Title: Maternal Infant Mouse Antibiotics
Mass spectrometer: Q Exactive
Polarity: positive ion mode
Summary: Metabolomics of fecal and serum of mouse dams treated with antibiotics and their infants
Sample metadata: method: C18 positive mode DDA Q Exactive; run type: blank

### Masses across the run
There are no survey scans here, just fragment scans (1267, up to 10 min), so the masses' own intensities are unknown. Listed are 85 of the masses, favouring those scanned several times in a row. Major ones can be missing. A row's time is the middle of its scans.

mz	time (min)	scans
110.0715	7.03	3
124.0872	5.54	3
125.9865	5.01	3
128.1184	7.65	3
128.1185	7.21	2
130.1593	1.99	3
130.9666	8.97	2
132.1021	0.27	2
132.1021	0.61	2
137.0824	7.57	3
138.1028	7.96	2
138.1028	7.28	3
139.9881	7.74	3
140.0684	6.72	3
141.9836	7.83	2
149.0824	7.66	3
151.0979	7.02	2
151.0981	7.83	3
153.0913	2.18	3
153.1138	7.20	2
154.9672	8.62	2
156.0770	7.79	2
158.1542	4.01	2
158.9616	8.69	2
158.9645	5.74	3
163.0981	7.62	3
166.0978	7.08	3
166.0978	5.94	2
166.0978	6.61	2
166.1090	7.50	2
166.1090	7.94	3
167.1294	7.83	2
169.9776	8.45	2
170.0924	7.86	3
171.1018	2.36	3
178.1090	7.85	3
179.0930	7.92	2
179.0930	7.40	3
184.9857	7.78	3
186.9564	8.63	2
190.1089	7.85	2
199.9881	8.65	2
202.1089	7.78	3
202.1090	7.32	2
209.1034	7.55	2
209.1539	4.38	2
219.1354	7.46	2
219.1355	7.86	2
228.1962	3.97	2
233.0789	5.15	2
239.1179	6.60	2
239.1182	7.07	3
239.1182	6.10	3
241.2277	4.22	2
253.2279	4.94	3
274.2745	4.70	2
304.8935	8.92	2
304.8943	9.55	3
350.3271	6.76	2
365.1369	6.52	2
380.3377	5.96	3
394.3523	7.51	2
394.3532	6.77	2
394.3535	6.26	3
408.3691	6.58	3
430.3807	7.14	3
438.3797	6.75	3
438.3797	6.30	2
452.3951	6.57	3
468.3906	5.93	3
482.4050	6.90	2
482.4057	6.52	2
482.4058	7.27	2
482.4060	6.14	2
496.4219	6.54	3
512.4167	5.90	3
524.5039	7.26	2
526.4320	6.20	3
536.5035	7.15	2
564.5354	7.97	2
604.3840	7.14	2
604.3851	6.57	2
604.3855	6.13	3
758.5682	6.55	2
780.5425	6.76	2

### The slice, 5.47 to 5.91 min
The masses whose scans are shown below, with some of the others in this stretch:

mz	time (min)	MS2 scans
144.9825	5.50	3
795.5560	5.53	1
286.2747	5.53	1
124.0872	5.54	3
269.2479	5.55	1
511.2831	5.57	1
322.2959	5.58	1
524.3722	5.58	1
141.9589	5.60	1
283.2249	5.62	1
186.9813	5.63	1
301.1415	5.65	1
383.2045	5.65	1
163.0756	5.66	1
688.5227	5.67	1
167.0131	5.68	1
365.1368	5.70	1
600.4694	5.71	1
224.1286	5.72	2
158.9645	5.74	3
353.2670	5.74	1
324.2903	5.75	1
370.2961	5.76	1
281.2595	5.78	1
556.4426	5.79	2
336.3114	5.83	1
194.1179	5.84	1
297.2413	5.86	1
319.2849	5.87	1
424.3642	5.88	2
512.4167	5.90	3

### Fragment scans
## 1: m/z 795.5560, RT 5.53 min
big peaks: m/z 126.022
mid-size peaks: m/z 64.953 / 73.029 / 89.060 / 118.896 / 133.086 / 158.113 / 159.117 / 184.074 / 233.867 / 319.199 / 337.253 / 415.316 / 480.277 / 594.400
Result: Low-mass fragments fit 159.117 C12H15+, 133.086 C6H13O3+, 89.060 C4H9O2+, 73.029 C3H5O2+. No formula scored well. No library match.

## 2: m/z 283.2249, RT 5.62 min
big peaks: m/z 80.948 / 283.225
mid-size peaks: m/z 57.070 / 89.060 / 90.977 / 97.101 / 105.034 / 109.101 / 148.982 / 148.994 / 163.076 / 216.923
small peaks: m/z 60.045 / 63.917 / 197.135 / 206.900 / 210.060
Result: Ion formula probably C15H32NaO3+. This ion alone may not settle the call.

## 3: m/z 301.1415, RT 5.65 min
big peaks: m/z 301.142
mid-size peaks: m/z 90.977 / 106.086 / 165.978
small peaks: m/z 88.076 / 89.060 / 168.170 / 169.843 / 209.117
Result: Ion formula probably C16H22NaO4+. A better scan would help confirm this.

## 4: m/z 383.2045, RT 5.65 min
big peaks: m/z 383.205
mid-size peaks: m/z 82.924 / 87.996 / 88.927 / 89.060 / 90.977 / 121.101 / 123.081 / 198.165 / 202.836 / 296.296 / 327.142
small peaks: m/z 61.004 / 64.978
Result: Ion formula probably C18H32NaO7+. This ion alone may not settle the call.

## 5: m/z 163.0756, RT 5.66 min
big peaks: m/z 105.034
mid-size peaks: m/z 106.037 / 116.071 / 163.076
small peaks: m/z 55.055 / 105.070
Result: Ion C10H11O2+, likely [M+H]+ of C10H10O2; structure open.
Peak assignments: 163.076 = C10H11O2+ (precursor); 105.034 = C7H5O+ loss of C3H6O
Candidates for C10H10O2 [M+H]+, with the chance of each: Benzoylacetone, CC(=O)CC(=O)c1ccccc1, p=0.37; 1-(7-methoxycyclohepta-1,3,4,6-tetraen-1-yl)ethanone, COC1=CC=C=CC=C1C(C)=O, p=0.13; Allyl benzoate, C=CCOC(=O)c1ccccc1, p=0.11; something else, p=0.39

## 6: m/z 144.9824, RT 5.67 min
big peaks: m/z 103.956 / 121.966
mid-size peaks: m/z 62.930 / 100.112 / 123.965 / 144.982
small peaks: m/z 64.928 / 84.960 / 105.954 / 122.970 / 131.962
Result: Reads as inorganic or metal-containing ion.

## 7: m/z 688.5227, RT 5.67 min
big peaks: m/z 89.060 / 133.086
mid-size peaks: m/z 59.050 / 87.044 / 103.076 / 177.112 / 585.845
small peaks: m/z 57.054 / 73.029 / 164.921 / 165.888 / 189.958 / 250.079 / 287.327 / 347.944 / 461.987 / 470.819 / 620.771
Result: Tentatively CCCCCCCCCCCCOCCOCCOCCOCCOCCOCCOCCOCCOCCOCCOCCO or a related isomer (C34H70O12, [M+NH4]+). Likely class: Organooxygen compounds.
Peak assignments: 177.112 = C8H17O4+; 133.086 = C6H13O3+; 103.076 = C5H11O2+; 89.060 = C4H9O2+; 87.044 = C4H7O2+; 73.029 = C3H5O2+; 59.050 = C3H7O+

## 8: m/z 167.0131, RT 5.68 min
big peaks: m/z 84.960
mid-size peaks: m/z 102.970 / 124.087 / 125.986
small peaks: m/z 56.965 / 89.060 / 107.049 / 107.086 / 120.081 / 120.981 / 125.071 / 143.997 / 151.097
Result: Probably not a sample metabolite as such: calcium adduct ion, CaC5H7N2O2+.

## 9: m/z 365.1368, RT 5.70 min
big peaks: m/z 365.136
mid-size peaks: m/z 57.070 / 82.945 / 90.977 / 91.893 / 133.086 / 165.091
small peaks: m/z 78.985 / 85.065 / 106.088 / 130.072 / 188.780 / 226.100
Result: Ion formula probably C20H22NaO5+. A better scan would help confirm this.

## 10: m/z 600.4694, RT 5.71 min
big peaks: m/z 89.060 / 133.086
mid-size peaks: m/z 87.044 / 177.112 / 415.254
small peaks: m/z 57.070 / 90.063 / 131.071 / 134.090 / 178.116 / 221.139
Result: Likely Polidocanol, CCCCCCCCCCCCOCCOCCOCCOCCOCCOCCOCCOCCOCCO or a close isomer (C30H62O10, [M+NH4]+). Likely class: Organooxygen compounds.
Peak assignments: 415.254 = C18H39O10+; 177.112 = C8H17O4+; 133.086 = C6H13O3+; 89.060 = C4H9O2+; 87.044 = C4H7O2+

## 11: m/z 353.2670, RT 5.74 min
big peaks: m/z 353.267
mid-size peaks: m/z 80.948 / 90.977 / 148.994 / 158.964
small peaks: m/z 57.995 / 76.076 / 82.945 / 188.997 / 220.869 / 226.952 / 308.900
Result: Ion formula probably C19H38NaO4+. A better scan would help confirm this.

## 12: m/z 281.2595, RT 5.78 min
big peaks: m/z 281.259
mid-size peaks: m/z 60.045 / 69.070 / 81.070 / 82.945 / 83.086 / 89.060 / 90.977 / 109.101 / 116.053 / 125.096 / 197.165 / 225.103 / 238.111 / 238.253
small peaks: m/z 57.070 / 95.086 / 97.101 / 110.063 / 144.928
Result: Ion formula probably C17H33N2O+. A better scan would help confirm this.
Peak assignments: 281.259 = C17H33N2O+ (precursor); 238.253 = C16H32N+ loss of HNCO; 197.165 = C11H21N2O+ loss of C6H12; 125.096 = C8H13O+; 109.101 = C8H13+; 97.101 = C7H13+; 95.086 = C7H11+; 83.086 = C6H11+; 81.070 = C6H9+; 69.070 = C5H9+; 60.045 = C2H6NO+; 57.070 = C4H9+

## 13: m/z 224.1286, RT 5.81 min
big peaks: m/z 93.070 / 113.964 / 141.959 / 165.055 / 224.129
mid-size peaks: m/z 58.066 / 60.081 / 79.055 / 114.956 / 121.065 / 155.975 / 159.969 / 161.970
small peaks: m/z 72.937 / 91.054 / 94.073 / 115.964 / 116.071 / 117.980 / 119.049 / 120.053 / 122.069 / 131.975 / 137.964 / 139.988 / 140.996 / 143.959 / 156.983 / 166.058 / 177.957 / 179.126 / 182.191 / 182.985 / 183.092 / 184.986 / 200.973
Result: Composition C12H18NO3+; not identified further.

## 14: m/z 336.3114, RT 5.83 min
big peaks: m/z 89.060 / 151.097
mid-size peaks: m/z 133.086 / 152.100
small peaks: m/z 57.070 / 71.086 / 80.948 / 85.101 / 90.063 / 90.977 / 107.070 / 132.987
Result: Likely Triethylene Glycol Monododecyl Ether, CCCCCCCCCCCCOCCOCCOCCO or a close isomer (C18H38O4, [M+NH4]+). Likely class: Organooxygen compounds.
Peak assignments: 151.097 = C6H15O4+; 107.070 = C4H11O3+

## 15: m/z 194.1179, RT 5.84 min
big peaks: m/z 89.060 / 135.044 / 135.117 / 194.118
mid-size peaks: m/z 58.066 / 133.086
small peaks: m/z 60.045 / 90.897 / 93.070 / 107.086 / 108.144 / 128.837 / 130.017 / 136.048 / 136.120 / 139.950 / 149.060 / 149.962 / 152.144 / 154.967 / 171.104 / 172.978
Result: Ion formula probably C11H16NO2+.
Peak assignments: 194.118 = C11H16NO2+ (precursor); 135.117 = C10H15+ loss of CHNO2; 135.044 = C8H7O2+ loss of C3H9N; 107.086 = C8H11+ loss of C3H5NO2; 93.070 = C7H9+; 60.045 = C2H6NO+; 58.066 = C3H8N+

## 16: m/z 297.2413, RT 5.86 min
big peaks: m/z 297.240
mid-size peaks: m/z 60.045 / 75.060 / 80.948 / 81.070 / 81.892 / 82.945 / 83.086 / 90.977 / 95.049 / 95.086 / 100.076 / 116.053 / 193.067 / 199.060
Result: Ion formula probably C16H34NaO3+. This ion alone may not settle the call.

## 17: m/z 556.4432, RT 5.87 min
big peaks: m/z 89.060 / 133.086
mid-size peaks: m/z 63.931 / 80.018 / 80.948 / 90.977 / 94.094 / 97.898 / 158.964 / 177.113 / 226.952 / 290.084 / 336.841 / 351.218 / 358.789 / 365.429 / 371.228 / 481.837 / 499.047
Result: Likely Octaethylene glycol monododecyl ether, CCCCCCCCCCCCOCCOCCOCCOCCOCCOCCOCCOCCO or a close isomer (C28H58O9, [M+NH4]+). Likely class: Organooxygen compounds. A better scan would help confirm this.
Peak assignments: 371.228 = C16H35O9+; 177.113 = C8H17O4+; 133.086 = C6H13O3+; 89.060 = C4H9O2+

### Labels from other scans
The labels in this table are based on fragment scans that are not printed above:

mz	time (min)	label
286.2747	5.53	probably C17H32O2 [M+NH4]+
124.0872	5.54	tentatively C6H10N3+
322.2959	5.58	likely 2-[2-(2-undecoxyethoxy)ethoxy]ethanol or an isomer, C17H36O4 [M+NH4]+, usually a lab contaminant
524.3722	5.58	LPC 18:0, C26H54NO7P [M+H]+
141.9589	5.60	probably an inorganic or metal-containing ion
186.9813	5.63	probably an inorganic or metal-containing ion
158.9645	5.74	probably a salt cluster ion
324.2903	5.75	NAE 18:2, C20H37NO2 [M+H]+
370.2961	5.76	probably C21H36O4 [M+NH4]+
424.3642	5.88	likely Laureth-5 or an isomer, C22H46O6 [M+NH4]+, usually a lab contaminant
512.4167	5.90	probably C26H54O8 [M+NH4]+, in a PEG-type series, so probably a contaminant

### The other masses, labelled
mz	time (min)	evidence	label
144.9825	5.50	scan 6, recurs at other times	probably an inorganic or metal-containing ion (perhaps background, or a peak's tail)
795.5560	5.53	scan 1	unknown
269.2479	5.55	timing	probably [M+H]+ of the molecule that gives 286.2747 (C17H32O2)
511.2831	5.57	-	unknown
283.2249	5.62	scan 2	tentatively C15H32NaO3+
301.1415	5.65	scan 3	tentatively C16H22NaO4+
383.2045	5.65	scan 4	tentatively C18H32NaO7+
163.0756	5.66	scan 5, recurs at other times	probably C10H10O2 [M+H]+ (perhaps background, or a peak's tail)
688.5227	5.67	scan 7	tentatively CCCCCCCCCCCCOCCOCCOCCOCCOCCOCCOCCOCCOCCOCCOCCO or an isomer, C34H70O12 [M+NH4]+, usually a lab contaminant
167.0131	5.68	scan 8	probably a calcium adduct ion
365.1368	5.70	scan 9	tentatively C20H22NaO5+
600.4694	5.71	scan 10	likely Polidocanol or an isomer, C30H62O10 [M+NH4]+, usually a lab contaminant
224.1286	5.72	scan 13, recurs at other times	probably C12H18NO3+ (perhaps background, or a peak's tail)
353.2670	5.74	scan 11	tentatively C19H38NaO4+
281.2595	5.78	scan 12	tentatively C17H33N2O+
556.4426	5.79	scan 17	likely Octaethylene glycol monododecyl ether or an isomer, C28H58O9 [M+NH4]+, usually a lab contaminant
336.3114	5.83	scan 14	likely Triethylene Glycol Monododecyl Ether or an isomer, C18H38O4 [M+NH4]+, usually a lab contaminant
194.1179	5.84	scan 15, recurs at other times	tentatively C11H16NO2+ (perhaps background, or a peak's tail)
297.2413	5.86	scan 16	tentatively C16H34NaO3+
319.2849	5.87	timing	probably [M+H]+ of the molecule that gives 336.3114 (likely Triethylene Glycol Monododecyl Ether or an isomer), usually a lab contaminant

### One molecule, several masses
- At 5.53 min, 2 masses probably come from one molecule, C17H32O2: 286.2747 [M+NH4]+ and 269.2479 [M+H]+.
- At 5.83 min, 2 masses probably come from one molecule, likely Triethylene Glycol Monododecyl Ether or an isomer (C18H38O4), usually a lab contaminant: 336.3114 [M+NH4]+ and 319.2849 [M+H]+.